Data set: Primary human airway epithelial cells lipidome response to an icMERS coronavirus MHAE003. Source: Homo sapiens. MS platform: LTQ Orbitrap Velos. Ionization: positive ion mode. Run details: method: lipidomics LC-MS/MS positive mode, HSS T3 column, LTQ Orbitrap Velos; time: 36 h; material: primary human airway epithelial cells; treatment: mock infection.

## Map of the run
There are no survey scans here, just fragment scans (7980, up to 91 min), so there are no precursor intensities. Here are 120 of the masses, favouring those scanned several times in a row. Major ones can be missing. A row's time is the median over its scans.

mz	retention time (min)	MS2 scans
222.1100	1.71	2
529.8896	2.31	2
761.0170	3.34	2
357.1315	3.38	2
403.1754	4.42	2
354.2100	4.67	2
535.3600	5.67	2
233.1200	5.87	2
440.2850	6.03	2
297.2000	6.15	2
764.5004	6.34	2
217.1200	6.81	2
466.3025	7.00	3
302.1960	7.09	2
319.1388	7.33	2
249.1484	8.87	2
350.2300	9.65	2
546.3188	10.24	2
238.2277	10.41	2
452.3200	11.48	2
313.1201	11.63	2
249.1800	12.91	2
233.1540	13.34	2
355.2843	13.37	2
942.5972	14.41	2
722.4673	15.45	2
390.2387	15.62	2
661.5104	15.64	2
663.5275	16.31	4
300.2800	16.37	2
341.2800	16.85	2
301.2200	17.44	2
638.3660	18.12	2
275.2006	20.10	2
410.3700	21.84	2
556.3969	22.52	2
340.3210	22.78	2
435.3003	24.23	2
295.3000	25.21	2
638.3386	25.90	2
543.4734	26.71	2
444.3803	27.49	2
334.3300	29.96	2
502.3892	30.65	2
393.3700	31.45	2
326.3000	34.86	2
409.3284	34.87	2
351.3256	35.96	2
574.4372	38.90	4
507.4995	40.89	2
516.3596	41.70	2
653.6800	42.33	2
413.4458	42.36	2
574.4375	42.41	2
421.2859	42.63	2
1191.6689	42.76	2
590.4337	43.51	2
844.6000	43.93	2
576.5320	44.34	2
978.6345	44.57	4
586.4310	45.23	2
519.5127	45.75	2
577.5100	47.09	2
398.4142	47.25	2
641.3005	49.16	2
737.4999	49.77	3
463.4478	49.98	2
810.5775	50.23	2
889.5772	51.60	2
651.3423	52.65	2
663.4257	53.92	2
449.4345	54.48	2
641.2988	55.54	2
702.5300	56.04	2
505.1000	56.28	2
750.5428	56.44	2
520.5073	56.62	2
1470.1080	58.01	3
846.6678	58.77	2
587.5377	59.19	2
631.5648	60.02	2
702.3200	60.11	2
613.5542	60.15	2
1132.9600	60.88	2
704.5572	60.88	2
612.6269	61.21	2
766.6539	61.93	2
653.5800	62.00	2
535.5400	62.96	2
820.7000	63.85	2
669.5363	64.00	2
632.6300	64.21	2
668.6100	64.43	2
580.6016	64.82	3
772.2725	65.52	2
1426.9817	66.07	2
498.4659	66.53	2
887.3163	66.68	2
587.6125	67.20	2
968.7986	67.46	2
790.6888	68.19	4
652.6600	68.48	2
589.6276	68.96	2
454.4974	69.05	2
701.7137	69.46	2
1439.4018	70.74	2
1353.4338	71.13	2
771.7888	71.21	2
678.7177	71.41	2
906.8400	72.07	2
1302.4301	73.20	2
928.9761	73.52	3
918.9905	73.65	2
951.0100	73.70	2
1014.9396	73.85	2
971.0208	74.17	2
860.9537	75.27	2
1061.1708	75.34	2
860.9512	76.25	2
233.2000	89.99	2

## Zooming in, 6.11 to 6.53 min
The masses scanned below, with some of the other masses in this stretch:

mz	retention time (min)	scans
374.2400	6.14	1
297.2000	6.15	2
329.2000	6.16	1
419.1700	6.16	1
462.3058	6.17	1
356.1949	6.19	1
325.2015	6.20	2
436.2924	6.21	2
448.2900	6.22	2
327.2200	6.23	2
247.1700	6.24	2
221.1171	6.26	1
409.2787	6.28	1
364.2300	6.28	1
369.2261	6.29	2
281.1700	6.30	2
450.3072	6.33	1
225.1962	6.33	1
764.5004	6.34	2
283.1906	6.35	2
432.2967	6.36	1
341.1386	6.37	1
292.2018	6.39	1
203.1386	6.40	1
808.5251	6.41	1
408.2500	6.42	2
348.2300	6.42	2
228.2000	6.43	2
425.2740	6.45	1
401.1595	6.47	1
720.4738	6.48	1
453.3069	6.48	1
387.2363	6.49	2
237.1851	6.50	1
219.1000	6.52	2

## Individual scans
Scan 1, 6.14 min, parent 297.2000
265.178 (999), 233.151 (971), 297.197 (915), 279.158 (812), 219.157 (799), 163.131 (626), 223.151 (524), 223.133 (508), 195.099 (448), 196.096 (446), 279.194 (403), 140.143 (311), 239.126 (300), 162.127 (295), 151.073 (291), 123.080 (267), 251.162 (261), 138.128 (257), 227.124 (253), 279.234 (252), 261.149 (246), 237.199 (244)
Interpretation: By mass alone: 162.127 C11H16N+, 140.143 C9H18N+, 138.128 C9H16N+.

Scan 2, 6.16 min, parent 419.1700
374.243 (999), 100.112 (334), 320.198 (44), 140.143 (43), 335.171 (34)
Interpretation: Best ion formula, uncertain: C22H27O8+. This ion alone may not settle the call. Some main peaks are unassigned, so the spectrum may be mixed.

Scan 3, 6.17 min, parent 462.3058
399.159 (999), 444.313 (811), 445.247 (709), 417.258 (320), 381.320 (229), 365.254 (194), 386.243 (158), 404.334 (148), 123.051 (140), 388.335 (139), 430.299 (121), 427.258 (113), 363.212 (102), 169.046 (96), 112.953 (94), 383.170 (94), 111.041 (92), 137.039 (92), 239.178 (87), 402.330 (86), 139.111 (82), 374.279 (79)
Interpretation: No annotation.

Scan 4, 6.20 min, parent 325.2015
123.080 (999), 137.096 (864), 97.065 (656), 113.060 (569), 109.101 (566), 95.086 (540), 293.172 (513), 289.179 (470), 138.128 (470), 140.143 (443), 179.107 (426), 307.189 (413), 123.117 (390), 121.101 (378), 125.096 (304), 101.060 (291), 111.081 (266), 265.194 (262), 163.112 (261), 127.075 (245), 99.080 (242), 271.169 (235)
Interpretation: Mass differences fit 3 H2O to 271.169. By mass alone: 163.112 C11H15O+, 140.143 C9H18N+, 138.128 C9H16N+, 123.117 C9H15+, 121.101 C9H13+, 111.081 C7H11O+, 109.101 C8H13+, 97.065 C6H9O+, 95.086 C7H11+.

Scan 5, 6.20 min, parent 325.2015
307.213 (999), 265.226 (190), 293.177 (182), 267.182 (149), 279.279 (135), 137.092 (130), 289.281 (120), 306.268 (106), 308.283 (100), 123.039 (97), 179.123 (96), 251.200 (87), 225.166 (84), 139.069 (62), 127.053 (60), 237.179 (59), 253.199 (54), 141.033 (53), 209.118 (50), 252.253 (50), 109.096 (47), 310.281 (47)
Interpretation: Ion formula C18H29O5+; adduct and structure open. This scan alone may not settle the call. Some main peaks are unassigned, so the spectrum may be mixed.

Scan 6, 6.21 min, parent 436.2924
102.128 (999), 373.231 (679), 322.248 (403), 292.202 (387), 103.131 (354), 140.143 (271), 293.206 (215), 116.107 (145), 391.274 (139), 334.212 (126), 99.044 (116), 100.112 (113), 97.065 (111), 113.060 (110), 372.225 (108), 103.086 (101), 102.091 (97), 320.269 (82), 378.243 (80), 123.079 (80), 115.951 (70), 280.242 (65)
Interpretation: By mass alone: 140.143 C9H18N+, 116.107 C6H14NO+, 103.086 C4H11N2O+, 102.128 C6H16N+, 100.112 C6H14N+.

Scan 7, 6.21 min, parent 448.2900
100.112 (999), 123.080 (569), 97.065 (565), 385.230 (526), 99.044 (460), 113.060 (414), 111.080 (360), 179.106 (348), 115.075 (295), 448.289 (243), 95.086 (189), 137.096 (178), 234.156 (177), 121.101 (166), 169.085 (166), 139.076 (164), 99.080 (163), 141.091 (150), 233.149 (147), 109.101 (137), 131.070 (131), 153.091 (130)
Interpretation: Best ion formula, uncertain: C22H42NO8+. (p = 0.79).
Annotated peaks:
95.086 = C7H11+
97.065 = C6H9O+
99.044 = C5H7O2+
99.080 = C6H11O+
100.112 = C6H14N+
109.101 = C8H13+
111.080 = C7H11O+
113.060 = C6H9O2+
115.075 = C6H11O2+
121.101 = C9H13+
123.080 = C8H11O+
131.070 = C6H11O3+
137.096 = C9H13O+
139.076 = C8H11O2+
141.091 = C8H13O2+
153.091 = C9H13O2+
169.085 = C9H13O3+
179.106 = C11H15O2+
448.289 = C22H42NO8+ (precursor)

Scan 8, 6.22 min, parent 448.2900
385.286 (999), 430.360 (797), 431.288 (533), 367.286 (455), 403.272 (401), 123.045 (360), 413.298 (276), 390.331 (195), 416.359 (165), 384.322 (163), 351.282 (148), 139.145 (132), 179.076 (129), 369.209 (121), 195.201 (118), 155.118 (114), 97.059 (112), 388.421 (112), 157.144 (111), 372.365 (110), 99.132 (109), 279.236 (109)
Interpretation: Best ion formula, uncertain: C22H42NO8+. This scan alone may not settle the call.

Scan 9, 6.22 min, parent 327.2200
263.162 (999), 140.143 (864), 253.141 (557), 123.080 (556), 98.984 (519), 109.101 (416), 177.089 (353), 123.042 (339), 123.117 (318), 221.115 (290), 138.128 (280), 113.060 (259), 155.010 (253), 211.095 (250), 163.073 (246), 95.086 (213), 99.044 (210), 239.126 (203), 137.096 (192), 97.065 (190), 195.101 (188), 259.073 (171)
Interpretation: By mass alone: 140.143 C9H18N+, 138.128 C9H16N+, 123.117 C9H15+, 109.101 C8H13+, 95.086 C7H11+.

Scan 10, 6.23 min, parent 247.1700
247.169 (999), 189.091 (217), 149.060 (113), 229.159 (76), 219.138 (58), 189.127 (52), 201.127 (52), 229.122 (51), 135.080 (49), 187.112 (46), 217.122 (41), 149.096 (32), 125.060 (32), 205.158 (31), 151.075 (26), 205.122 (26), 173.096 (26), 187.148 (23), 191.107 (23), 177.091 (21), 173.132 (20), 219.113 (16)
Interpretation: Ion C16H23O2+, likely [M+H]+ of C16H22O2; structure open. (p = 0.75).
Annotated peaks:
125.060 = C7H9O2+
135.080 = C9H11O+
149.060 = C9H9O2+ (C7H14 lost)
149.096 = C10H13O+ (C6H10O lost)
151.075 = C9H11O2+ (C7H12 lost)
173.096 = C12H13O+ (C4H10O lost)
173.132 = C13H17+ (C3H6O2 lost)
177.091 = C11H13O2+ (C5H10 lost)
187.112 = C13H15O+ (C3H8O lost)
187.148 = C14H19+ (C2H4O2 lost)
189.091 = C12H13O2+ (C4H10 lost)
189.127 = C13H17O+ (C3H6O lost)
191.107 = C12H15O2+ (C4H8 lost)
201.127 = C14H17O+ (C2H6O lost)
205.122 = C13H17O2+ (C3H6 lost)
205.158 = C14H21O+ (C2H2O lost)
217.122 = C14H17O2+ (C2H6 lost)
219.138 = C14H19O2+ (C2H4 lost)
229.159 = C16H21O+ (H2O lost)
247.169 = C16H23O2+ (precursor)

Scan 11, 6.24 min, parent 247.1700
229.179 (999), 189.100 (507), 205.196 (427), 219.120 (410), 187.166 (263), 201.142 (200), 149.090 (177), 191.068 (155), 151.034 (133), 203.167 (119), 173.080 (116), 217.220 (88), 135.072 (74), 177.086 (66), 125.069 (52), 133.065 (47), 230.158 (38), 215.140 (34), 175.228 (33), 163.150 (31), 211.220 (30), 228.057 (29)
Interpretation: Best ion formula, uncertain: C16H23O2+. This scan alone may not settle the call. Some main peaks are unassigned, so the spectrum may be mixed.

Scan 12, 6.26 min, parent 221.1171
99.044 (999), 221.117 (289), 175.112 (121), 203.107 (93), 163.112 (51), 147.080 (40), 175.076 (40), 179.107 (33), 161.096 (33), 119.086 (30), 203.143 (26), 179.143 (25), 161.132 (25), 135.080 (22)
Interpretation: Ion formula C13H17O3+; adduct and structure open. (p = 1.00).
Annotated peaks:
99.044 = C5H7O2+
147.080 = C10H11O+ (C3H6O2 lost)
163.112 = C11H15O+ (C2H2O2 lost)
175.112 = C12H15O+ (CH2O2 lost)
203.107 = C13H15O2+ (H2O lost)
221.117 = C13H17O3+ (precursor)

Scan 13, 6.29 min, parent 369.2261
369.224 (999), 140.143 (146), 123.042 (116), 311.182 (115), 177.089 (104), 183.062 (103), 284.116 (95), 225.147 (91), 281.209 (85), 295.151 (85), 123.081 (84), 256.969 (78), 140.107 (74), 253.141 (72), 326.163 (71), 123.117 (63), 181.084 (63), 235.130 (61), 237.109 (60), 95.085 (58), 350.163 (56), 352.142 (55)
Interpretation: By mass alone: 140.143 C9H18N+, 123.117 C9H15+, 123.081 C8H11O+, 95.085 C7H11+.

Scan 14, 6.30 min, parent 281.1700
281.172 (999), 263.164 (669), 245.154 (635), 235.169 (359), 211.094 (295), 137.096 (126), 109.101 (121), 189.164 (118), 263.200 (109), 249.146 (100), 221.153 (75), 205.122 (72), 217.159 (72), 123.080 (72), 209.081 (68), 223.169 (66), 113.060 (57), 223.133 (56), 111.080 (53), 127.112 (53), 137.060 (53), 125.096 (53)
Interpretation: By mass alone: 109.101 C8H13+.

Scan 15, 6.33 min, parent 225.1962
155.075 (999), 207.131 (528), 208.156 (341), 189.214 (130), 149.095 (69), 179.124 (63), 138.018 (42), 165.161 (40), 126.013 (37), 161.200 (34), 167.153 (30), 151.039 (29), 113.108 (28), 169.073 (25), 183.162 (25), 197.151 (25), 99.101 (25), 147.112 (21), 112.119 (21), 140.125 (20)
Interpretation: Best ion formula, uncertain: C13H25N2O+. This scan alone may not settle the call. Some main peaks are unassigned, so the spectrum may be mixed.

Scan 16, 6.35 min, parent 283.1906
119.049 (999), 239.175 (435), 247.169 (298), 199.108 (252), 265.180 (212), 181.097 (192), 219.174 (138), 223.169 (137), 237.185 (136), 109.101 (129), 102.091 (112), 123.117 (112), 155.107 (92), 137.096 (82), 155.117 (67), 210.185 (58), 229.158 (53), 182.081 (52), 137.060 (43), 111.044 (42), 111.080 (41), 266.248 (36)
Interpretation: Best ion formula, uncertain: C16H27O4+. (p = 0.90).
Annotated peaks:
109.101 = C8H13+
111.044 = C6H7O2+
111.080 = C7H11O+
119.049 = C8H7O+
123.117 = C9H15+
137.060 = C8H9O2+
137.096 = C9H13O+
155.107 = C9H15O2+
219.174 = C15H23O+ (CH2O2 + H2O lost)
223.169 = C14H23O2+ (C2H4O2 lost)
229.158 = C16H21O+ (3 H2O lost)
237.185 = C15H25O2+ (CH2O2 lost)
247.169 = C16H23O2+ (2 H2O lost)
265.180 = C16H25O3+ (H2O lost)

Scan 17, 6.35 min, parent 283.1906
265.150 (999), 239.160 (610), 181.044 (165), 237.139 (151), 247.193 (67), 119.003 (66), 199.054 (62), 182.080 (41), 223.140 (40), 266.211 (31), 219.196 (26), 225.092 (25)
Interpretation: Best ion formula, uncertain: C16H27O4+. This scan alone may not settle the call. Some main peaks are unassigned, so the spectrum may be mixed.

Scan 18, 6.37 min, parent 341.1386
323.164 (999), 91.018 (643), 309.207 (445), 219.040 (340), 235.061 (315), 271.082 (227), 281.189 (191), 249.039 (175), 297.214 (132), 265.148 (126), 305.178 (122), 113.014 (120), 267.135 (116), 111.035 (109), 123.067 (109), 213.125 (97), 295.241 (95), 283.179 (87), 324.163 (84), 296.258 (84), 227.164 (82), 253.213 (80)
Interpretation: Best ion formula, uncertain: C20H21O5+. This scan alone may not settle the call. Some main peaks are unassigned, so the spectrum may be mixed.

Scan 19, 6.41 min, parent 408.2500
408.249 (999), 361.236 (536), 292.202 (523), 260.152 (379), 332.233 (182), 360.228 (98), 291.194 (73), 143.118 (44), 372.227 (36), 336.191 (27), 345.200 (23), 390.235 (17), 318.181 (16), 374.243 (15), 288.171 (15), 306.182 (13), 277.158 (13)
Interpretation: Candidate ion formulas, none certain: C21H34N3O5+, score 0.18.

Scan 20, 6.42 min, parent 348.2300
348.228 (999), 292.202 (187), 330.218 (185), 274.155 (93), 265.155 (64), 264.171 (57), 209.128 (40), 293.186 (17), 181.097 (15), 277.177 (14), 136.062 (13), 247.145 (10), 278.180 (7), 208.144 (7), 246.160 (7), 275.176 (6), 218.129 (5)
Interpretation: Ion C19H30N3O3+, likely [M+H]+ of C19H29N3O3; structure open. (p = 0.74).
Annotated peaks:
181.097 = C9H13N2O2+
209.128 = C11H17N2O2+
247.145 = C14H19N2O2+
264.171 = C14H22N3O2+ (C5H8O lost)
265.155 = C14H21N2O3+ (C5H9N lost)
274.155 = C15H20N3O2+ (C4H10O lost)
292.202 = C16H26N3O2+ (C3H4O lost)
293.186 = C16H25N2O3+ (C3H5N lost)
330.218 = C19H28N3O2+ (H2O lost)
348.228 = C19H30N3O3+ (precursor)

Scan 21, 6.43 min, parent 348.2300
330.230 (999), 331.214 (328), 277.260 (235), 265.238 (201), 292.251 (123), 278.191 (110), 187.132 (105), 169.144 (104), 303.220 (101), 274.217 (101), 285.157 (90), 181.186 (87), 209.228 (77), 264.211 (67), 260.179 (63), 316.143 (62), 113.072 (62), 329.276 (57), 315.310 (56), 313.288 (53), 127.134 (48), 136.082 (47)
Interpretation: Best ion formula, uncertain: C19H30N3O3+. This scan alone may not settle the call.

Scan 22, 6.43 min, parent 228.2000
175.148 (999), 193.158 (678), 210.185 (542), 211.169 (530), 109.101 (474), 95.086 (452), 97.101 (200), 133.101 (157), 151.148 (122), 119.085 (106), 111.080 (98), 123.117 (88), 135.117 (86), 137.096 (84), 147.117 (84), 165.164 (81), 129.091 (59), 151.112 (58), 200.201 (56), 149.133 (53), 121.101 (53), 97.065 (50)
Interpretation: Unassigned.

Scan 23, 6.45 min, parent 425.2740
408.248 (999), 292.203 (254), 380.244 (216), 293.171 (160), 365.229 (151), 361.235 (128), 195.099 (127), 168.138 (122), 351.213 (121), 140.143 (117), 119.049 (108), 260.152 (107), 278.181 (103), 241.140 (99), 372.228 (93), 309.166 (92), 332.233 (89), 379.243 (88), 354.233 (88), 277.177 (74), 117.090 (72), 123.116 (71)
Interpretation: Mass differences fit NH3 to 408.248. By mass alone: 140.143 C9H18N+, 123.116 C9H15+.

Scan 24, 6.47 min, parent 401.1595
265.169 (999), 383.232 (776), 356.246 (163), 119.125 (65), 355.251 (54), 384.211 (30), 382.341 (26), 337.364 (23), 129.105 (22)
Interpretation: Best ion formula, uncertain: C22H25O7+. This scan alone may not settle the call. Some main peaks are unassigned, so the spectrum may be mixed.

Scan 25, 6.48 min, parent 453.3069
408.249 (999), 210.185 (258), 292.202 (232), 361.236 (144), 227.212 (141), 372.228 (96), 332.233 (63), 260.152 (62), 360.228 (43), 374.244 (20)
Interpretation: Mass differences fit C2H7N to 408.249. Candidate ion formulas, none certain: C23H41N4O5+, score 0.14.

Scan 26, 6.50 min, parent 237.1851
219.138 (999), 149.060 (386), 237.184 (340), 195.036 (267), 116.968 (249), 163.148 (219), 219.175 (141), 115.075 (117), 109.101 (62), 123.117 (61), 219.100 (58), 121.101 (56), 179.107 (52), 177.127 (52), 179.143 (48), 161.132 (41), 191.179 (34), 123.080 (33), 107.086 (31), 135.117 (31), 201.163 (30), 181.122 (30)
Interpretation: Ion C15H25O2+, likely [M+H]+ of C15H24O2; structure open. Some main peaks are unassigned, so the spectrum may be mixed.

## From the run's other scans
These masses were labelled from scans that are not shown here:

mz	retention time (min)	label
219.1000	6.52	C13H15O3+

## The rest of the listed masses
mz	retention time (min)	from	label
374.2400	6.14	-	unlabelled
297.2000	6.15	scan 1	unlabelled
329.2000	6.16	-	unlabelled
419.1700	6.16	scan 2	tentatively C22H27O8+ (the spectrum may be mixed)
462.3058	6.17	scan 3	unlabelled
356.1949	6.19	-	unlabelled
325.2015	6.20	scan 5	probably C18H29O5+ (the spectrum may be mixed)
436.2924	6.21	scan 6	unlabelled
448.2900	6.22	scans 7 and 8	tentatively C22H42NO8+
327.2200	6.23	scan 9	unlabelled
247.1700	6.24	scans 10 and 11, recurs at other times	probably C16H22O2 [M+H]+ (perhaps background, or a peak's tail)
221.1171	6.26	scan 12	C13H17O3+
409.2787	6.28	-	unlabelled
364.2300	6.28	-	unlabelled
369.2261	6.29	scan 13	unlabelled
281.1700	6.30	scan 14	unlabelled
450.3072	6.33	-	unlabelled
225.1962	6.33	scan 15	tentatively C13H25N2O+ (the spectrum may be mixed)
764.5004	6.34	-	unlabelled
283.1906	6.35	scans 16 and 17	tentatively C16H27O4+
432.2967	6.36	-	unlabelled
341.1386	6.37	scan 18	tentatively C20H21O5+ (the spectrum may be mixed)
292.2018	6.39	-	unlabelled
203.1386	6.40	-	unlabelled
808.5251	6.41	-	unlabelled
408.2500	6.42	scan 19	unlabelled
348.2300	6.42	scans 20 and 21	probably C19H29N3O3 [M+H]+
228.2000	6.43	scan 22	unlabelled
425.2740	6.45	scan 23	unlabelled
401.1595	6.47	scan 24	tentatively C22H25O7+ (the spectrum may be mixed)
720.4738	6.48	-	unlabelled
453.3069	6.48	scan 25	unlabelled
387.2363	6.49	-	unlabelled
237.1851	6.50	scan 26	probably C15H24O2 [M+H]+ (the spectrum may be mixed)